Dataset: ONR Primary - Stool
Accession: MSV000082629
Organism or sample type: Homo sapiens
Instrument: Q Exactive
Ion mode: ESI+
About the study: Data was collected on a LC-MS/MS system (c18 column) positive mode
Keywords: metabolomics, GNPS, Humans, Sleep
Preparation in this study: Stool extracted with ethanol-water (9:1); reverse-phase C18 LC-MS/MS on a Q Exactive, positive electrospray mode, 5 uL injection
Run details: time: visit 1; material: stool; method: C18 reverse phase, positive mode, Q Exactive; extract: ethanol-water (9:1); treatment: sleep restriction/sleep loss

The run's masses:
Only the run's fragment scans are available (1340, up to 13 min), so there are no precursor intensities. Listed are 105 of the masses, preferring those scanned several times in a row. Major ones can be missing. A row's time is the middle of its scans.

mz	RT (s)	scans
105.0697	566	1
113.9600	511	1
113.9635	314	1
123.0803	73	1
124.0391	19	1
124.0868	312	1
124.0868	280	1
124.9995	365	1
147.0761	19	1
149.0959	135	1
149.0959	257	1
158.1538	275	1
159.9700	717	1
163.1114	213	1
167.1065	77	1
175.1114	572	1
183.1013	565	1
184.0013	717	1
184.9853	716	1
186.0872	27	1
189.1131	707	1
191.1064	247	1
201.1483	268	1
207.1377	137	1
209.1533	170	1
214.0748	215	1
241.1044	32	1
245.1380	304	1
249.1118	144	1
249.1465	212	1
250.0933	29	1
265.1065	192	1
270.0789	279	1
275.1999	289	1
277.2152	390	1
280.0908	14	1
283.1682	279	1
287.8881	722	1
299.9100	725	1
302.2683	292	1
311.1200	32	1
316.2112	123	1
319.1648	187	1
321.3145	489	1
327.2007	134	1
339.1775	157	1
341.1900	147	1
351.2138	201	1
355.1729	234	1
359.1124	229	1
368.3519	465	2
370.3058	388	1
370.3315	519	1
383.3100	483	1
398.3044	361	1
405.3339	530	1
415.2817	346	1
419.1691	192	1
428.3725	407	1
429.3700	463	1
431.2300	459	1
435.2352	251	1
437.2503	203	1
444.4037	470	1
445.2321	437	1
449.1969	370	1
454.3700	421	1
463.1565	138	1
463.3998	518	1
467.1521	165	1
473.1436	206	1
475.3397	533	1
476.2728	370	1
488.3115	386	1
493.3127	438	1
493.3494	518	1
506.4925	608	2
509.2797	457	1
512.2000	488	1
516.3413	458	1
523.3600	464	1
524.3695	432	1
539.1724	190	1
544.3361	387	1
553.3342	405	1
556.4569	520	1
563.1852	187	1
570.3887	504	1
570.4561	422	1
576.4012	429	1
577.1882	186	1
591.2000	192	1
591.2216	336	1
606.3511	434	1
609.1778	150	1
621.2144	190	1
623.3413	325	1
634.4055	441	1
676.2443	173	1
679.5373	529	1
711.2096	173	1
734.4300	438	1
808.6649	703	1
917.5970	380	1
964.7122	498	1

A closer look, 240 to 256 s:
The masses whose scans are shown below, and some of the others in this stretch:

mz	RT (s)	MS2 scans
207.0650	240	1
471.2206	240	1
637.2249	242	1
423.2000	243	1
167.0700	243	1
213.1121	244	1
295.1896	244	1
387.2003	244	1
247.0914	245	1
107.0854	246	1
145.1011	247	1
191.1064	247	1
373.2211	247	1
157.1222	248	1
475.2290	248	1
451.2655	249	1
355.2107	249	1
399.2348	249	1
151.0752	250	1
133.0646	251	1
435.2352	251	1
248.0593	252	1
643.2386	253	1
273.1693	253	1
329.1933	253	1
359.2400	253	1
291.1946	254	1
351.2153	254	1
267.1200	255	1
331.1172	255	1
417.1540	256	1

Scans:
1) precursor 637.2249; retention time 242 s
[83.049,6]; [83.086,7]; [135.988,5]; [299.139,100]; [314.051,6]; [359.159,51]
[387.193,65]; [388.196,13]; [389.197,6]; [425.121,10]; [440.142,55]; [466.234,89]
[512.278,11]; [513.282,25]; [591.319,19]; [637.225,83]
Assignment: By mass alone: 83.086 C6H11+, 83.049 C5H7O+. Formula: undetermined. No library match.

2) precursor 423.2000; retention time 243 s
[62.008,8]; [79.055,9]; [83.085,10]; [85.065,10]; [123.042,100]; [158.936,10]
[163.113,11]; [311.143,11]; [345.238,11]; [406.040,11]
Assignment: By mass alone: 85.065 C5H9O+, 83.085 C6H11+, 79.055 C6H7+. Formula: undetermined. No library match.

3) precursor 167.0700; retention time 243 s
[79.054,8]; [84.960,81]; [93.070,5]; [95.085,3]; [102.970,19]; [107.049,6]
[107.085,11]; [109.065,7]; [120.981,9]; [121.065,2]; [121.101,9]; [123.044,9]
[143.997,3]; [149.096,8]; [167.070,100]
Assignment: Ion C9H11O3+, likely [M+H]+ of C9H10O3; structure open.

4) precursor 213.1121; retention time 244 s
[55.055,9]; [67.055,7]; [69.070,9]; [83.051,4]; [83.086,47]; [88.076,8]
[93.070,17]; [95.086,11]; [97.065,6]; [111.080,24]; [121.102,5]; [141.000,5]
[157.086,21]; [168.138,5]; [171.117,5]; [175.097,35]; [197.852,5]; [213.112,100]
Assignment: Composition C11H17O4+; not identified further. (p = 0.98).
Fragment ions:
m/z 213.112 C11H17O4+ precursor
m/z 175.097 C8H15O4+ (C3H2 lost)
m/z 157.086 C8H13O3+ (C3H4O lost)
m/z 121.102 C9H13+ (C2H4O4 lost)
m/z 111.080 C7H11O+
m/z 97.065 C6H9O+
m/z 95.086 C7H11+
m/z 93.070 C7H9+
m/z 83.086 C6H11+
m/z 69.070 C5H9+
m/z 67.055 C5H7+
m/z 55.055 C4H7+

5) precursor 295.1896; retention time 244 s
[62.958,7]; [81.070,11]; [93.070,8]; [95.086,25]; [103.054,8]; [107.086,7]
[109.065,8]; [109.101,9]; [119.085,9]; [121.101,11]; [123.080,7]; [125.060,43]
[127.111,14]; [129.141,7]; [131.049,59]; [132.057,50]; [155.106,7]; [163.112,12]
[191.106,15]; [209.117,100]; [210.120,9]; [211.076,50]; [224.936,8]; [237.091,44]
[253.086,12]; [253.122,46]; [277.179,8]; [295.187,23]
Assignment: Composition C17H27O4+; not identified further. (p = 0.91).
Fragment ions:
m/z 277.179 C17H25O3+ (H2O lost)
m/z 209.117 C12H17O3+ (C5H10O lost)
m/z 191.106 C12H15O2+
m/z 163.112 C11H15O+
m/z 155.106 C9H15O2+
m/z 132.057 C9H8O+•
m/z 131.049 C9H7O+
m/z 127.111 C8H15O+
m/z 125.060 C7H9O2+
m/z 123.080 C8H11O+
m/z 121.101 C9H13+
m/z 119.085 C9H11+
m/z 109.101 C8H13+
m/z 109.065 C7H9O+
m/z 107.086 C8H11+
m/z 103.054 C8H7+
m/z 95.086 C7H11+
m/z 93.070 C7H9+
m/z 81.070 C6H9+

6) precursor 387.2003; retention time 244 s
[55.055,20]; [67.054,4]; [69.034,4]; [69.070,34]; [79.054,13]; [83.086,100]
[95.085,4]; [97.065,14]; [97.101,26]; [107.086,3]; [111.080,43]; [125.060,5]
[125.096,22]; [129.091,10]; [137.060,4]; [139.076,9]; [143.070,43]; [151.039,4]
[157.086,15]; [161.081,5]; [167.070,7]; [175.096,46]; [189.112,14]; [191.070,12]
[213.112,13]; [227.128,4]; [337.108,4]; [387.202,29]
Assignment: Tentative composition C19H31O8+. (p = 0.88).
Fragment ions:
m/z 387.202 C19H31O8+ precursor
m/z 227.128 C12H19O4+
m/z 213.112 C11H17O4+
m/z 191.070 C11H11O3+
m/z 189.112 C9H17O4+
m/z 175.096 C8H15O4+
m/z 167.070 C9H11O3+
m/z 161.081 C7H13O4+
m/z 157.086 C8H13O3+
m/z 143.070 C7H11O3+
m/z 139.076 C8H11O2+
m/z 129.091 C7H13O2+
m/z 125.096 C8H13O+
m/z 125.060 C7H9O2+
m/z 111.080 C7H11O+
m/z 97.101 C7H13+
m/z 97.065 C6H9O+
m/z 83.086 C6H11+
m/z 79.054 C6H7+
m/z 69.070 C5H9+
m/z 69.034 C4H5O+
m/z 55.055 C4H7+

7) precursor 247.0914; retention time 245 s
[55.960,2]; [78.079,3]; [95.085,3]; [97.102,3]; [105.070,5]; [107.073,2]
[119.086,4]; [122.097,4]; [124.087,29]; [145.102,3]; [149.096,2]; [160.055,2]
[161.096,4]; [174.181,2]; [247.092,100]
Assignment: By mass alone: 124.087 C6H10N3+, 122.097 C8H12N+, 119.086 C9H11+, 105.070 C8H9+, 95.085 C7H11+. Formula: undetermined. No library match.

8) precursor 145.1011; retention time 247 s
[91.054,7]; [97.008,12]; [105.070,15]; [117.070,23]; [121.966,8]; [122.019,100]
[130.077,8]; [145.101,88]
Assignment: Composition C11H13+; not identified further.

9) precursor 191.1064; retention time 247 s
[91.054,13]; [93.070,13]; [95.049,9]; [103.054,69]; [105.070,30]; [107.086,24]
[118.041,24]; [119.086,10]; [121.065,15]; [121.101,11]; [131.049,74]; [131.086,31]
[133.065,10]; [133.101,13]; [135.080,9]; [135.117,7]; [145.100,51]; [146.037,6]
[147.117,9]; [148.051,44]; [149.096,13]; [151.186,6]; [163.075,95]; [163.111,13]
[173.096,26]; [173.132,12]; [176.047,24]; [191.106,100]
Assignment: Composition C12H15O2+; not identified further. (p = 1.00).
Fragment ions:
m/z 191.106 C12H15O2+ precursor
m/z 173.096 C12H13O+ (H2O lost)
m/z 163.111 C11H15O+ (CO lost)
m/z 163.075 C10H11O2+ (C2H4 lost)
m/z 149.096 C10H13O+ (C2H2O lost)
m/z 148.051 C9H8O2+•
m/z 147.117 C11H15+ (CO2 lost)
m/z 145.100 C11H13+ (CH2O2 lost)
m/z 135.117 C10H15+ (C2O2 lost)
m/z 135.080 C9H11O+ (C3H4O lost)
m/z 133.101 C10H13+ (C2H2O2 lost)
m/z 133.065 C9H9O+ (C3H6O lost)
m/z 131.086 C10H11+ (C2H4O2 lost)
m/z 131.049 C9H7O+ (C3H8O lost)
m/z 121.101 C9H13+ (C3H2O2 lost)
m/z 121.065 C8H9O+ (C4H6O lost)
m/z 119.086 C9H11+ (C3H4O2 lost)
m/z 118.041 C8H6O+•
m/z 107.086 C8H11+ (C4H4O2 lost)
m/z 105.070 C8H9+ (C4H6O2 lost)
m/z 103.054 C8H7+ (C4H8O2 lost)
m/z 95.049 C6H7O+ (C6H8O lost)
m/z 93.070 C7H9+ (C5H6O2 lost)
m/z 91.054 C7H7+

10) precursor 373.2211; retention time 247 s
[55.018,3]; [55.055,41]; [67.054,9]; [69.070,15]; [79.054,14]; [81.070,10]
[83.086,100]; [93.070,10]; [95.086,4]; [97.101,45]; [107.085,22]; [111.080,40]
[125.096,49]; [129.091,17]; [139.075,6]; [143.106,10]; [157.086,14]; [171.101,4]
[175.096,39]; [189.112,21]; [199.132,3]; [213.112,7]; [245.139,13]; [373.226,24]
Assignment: Tentative composition C19H33O7+. (p = 0.88).
Fragment ions:
m/z 373.226 C19H33O7+ precursor
m/z 245.139 C12H21O5+
m/z 213.112 C11H17O4+
m/z 189.112 C9H17O4+
m/z 175.096 C8H15O4+
m/z 157.086 C8H13O3+
m/z 143.106 C8H15O2+
m/z 139.075 C8H11O2+
m/z 129.091 C7H13O2+
m/z 125.096 C8H13O+
m/z 111.080 C7H11O+
m/z 107.085 C8H11+
m/z 97.101 C7H13+
m/z 95.086 C7H11+
m/z 93.070 C7H9+
m/z 83.086 C6H11+
m/z 81.070 C6H9+
m/z 79.054 C6H7+
m/z 69.070 C5H9+
m/z 67.054 C5H7+
m/z 55.055 C4H7+

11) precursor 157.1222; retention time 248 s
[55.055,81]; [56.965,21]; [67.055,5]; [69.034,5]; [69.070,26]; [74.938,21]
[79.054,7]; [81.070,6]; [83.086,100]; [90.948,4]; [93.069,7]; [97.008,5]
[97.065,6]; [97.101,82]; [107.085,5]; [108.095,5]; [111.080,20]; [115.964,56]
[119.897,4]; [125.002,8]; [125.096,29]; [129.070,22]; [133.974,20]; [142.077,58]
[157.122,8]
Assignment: Tentative composition C9H17O2+. (p = 0.74).
Fragment ions:
m/z 157.122 C9H17O2+ precursor
m/z 125.096 C8H13O+ (CH4O lost)
m/z 111.080 C7H11O+ (C2H6O lost)
m/z 107.085 C8H11+
m/z 97.101 C7H13+ (C2H4O2 lost)
m/z 97.065 C6H9O+ (C3H8O lost)
m/z 93.069 C7H9+
m/z 83.086 C6H11+ (C3H6O2 lost)
m/z 81.070 C6H9+ (C3H8O2 lost)
m/z 79.054 C6H7+
m/z 69.070 C5H9+ (C4H8O2 lost)
m/z 69.034 C4H5O+ (C5H12O lost)
m/z 67.055 C5H7+ (C4H10O2 lost)
m/z 55.055 C4H7+

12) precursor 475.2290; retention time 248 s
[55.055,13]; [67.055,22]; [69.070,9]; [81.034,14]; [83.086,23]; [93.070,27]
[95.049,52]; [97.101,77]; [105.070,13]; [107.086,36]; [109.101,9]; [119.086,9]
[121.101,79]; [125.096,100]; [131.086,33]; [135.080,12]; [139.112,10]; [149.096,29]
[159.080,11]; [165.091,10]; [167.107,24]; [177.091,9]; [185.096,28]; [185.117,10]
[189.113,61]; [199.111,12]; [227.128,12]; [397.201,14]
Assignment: By mass alone: 149.096 C10H13O+, 139.112 C9H15O+, 131.086 C10H11+, 125.096 C8H13O+, 121.101 C9H13+, 119.086 C9H11+, 109.101 C8H13+, 107.086 C8H11+, 105.070 C8H9+, 97.101 C7H13+, 95.049 C6H7O+, 93.070 C7H9+, 83.086 C6H11+, 81.034 C5H5O+, 69.070 C5H9+, 67.055 C5H7+, 55.055 C4H7+. Candidate ion formulas, none certain: C24H36NaO8+, score 0.28. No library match.

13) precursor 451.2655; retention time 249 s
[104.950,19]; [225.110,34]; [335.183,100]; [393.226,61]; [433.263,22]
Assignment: Candidate ion formulas, none certain: C23H40NaO7+, score 0.38. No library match.

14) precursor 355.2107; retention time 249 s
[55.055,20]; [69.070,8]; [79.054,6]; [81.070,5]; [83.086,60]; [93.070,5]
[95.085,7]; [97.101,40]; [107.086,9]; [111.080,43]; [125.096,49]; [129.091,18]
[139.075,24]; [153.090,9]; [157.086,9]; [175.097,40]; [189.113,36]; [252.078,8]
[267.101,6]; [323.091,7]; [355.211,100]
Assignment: Tentative composition C19H31O6+. (p = 0.88).
Fragment ions:
m/z 355.211 C19H31O6+ precursor
m/z 189.113 C9H17O4+
m/z 175.097 C8H15O4+
m/z 157.086 C8H13O3+
m/z 153.090 C9H13O2+
m/z 139.075 C8H11O2+
m/z 129.091 C7H13O2+
m/z 125.096 C8H13O+
m/z 111.080 C7H11O+
m/z 107.086 C8H11+
m/z 97.101 C7H13+
m/z 95.085 C7H11+
m/z 93.070 C7H9+
m/z 83.086 C6H11+
m/z 81.070 C6H9+
m/z 79.054 C6H7+
m/z 69.070 C5H9+
m/z 55.055 C4H7+

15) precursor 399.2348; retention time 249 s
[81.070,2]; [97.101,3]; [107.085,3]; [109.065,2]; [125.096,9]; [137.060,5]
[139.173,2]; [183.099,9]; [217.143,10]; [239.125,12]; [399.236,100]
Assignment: Tentative composition C19H36NaO7+.
Fragment ions:
m/z 399.236 C19H36NaO7+ precursor
m/z 239.125 C11H20NaO4+
m/z 217.143 C11H21O4+
m/z 183.099 C8H16NaO3+
m/z 137.060 C8H9O2+
m/z 125.096 C8H13O+
m/z 109.065 C7H9O+
m/z 107.085 C8H11+
m/z 97.101 C7H13+
m/z 81.070 C6H9+

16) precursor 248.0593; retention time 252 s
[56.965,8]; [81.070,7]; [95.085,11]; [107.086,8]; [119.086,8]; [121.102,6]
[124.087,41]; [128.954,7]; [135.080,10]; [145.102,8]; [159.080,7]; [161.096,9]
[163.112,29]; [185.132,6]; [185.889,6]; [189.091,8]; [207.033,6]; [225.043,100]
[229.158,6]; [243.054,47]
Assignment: By mass alone: 119.086 C9H11+, 107.086 C8H11+, 95.085 C7H11+, 81.070 C6H9+. Formula: undetermined. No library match.

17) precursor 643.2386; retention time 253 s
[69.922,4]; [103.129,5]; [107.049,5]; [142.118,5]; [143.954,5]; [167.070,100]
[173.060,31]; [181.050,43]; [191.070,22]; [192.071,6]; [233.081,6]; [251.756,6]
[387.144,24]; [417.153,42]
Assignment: Ion C33H39O13+, likely [M+H]+ of C33H38O13; structure open. (p = 0.91). Likely class: Furanoid lignans.
Fragment ions:
m/z 417.153 C22H25O8+
m/z 387.144 C21H23O7+
m/z 233.081 C13H13O4+
m/z 191.070 C11H11O3+
m/z 181.050 C9H9O4+
m/z 173.060 C11H9O2+
m/z 167.070 C9H11O3+
m/z 107.049 C7H7O+

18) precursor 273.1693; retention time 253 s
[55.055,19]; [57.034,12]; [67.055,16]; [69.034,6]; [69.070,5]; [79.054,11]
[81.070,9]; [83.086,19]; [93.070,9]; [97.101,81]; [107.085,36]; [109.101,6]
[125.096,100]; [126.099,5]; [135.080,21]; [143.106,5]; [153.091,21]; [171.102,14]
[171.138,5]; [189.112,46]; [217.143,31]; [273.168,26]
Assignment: Ion C14H25O5+, likely [M+H]+ of C14H24O5; structure open. (p = 0.83).
Fragment ions:
m/z 273.168 C14H25O5+ precursor
m/z 217.143 C11H21O4+ (C3H4O lost)
m/z 189.112 C9H17O4+ (C5H8O lost)
m/z 171.138 C10H19O2+
m/z 171.102 C9H15O3+
m/z 153.091 C9H13O2+
m/z 143.106 C8H15O2+
m/z 135.080 C9H11O+
m/z 125.096 C8H13O+
m/z 109.101 C8H13+
m/z 107.085 C8H11+
m/z 97.101 C7H13+
m/z 93.070 C7H9+
m/z 83.086 C6H11+
m/z 81.070 C6H9+
m/z 79.054 C6H7+
m/z 69.070 C5H9+
m/z 69.034 C4H5O+
m/z 67.055 C5H7+
m/z 57.034 C3H5O+
m/z 55.055 C4H7+

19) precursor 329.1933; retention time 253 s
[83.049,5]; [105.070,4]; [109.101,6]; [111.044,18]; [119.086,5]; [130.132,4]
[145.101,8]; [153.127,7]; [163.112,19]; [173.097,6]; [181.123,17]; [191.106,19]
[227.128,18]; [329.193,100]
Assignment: By mass alone: 163.112 C11H15O+, 153.127 C10H17O+, 145.101 C11H13+, 119.086 C9H11+, 111.044 C6H7O2+, 109.101 C8H13+, 105.070 C8H9+, 83.049 C5H7O+. Candidate ion formulas, none certain: C15H30NaO6+, score 0.16. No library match.

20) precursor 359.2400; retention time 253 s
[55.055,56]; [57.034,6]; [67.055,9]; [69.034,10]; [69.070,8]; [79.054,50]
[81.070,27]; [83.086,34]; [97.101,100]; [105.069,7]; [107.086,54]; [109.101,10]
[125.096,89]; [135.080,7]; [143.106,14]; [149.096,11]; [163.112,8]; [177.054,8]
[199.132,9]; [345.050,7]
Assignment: By mass alone: 163.112 C11H15O+, 149.096 C10H13O+, 143.106 C8H15O2+, 125.096 C8H13O+, 109.101 C8H13+, 107.086 C8H11+, 105.069 C8H9+, 97.101 C7H13+, 83.086 C6H11+, 81.070 C6H9+, 79.054 C6H7+, 69.070 C5H9+, 69.034 C4H5O+, 67.055 C5H7+, 57.034 C3H5O+, 55.055 C4H7+. Candidate ion formulas, none certain: C17H36NaO6+, score 0.11. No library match.

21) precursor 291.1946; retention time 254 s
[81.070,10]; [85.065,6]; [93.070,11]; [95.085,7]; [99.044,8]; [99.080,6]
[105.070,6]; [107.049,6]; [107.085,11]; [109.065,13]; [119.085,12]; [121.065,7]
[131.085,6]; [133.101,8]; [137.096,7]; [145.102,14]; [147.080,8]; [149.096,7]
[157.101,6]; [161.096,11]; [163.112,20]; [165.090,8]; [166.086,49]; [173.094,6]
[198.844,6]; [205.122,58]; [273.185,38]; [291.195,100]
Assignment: Composition C18H27O3+; not identified further. (p = 0.99).
Fragment ions:
m/z 291.195 C18H27O3+ precursor
m/z 273.185 C18H25O2+ (H2O lost)
m/z 205.122 C13H17O2+ (C5H10O lost)
m/z 165.090 C10H13O2+
m/z 163.112 C11H15O+
m/z 161.096 C11H13O+
m/z 157.101 C12H13+
m/z 149.096 C10H13O+
m/z 147.080 C10H11O+
m/z 145.102 C11H13+
m/z 137.096 C9H13O+
m/z 133.101 C10H13+
m/z 131.085 C10H11+
m/z 121.065 C8H9O+
m/z 119.085 C9H11+
m/z 109.065 C7H9O+
m/z 107.085 C8H11+
m/z 107.049 C7H7O+
m/z 105.070 C8H9+
m/z 99.080 C6H11O+
m/z 99.044 C5H7O2+
m/z 95.085 C7H11+
m/z 93.070 C7H9+
m/z 85.065 C5H9O+
m/z 81.070 C6H9+

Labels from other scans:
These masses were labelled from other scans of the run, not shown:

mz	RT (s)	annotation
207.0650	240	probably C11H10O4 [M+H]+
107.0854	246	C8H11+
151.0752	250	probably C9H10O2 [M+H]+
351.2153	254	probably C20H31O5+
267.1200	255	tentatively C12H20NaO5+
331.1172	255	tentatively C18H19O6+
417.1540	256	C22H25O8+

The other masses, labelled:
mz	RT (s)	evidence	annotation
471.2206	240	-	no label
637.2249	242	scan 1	no label
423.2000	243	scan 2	no label
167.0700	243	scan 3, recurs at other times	probably C9H10O3 [M+H]+ (perhaps background, or a peak's tail)
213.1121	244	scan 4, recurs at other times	C11H17O4+ (perhaps background, or a peak's tail)
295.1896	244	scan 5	C17H27O4+
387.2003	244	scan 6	tentatively C19H31O8+
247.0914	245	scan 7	no label
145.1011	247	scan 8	probably C11H13+
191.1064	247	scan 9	C12H15O2+
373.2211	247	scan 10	tentatively C19H33O7+
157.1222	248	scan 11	tentatively C9H17O2+
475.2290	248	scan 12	no label
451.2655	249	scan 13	no label
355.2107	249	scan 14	tentatively C19H31O6+
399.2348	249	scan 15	tentatively C19H36NaO7+
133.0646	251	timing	probably [M+H-H2O]+ of the molecule that gives 151.0752 (C9H10O2)
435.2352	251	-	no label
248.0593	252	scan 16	no label
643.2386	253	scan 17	probably C33H38O13 [M+H]+
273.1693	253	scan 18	probably C14H24O5 [M+H]+
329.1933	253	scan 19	no label
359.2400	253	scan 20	no label
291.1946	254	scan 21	C18H27O3+

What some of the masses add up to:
- At 250 s, 2 masses probably come from one molecule, C9H10O2: 151.0752 [M+H]+ and 133.0646 [M+H-H2O]+.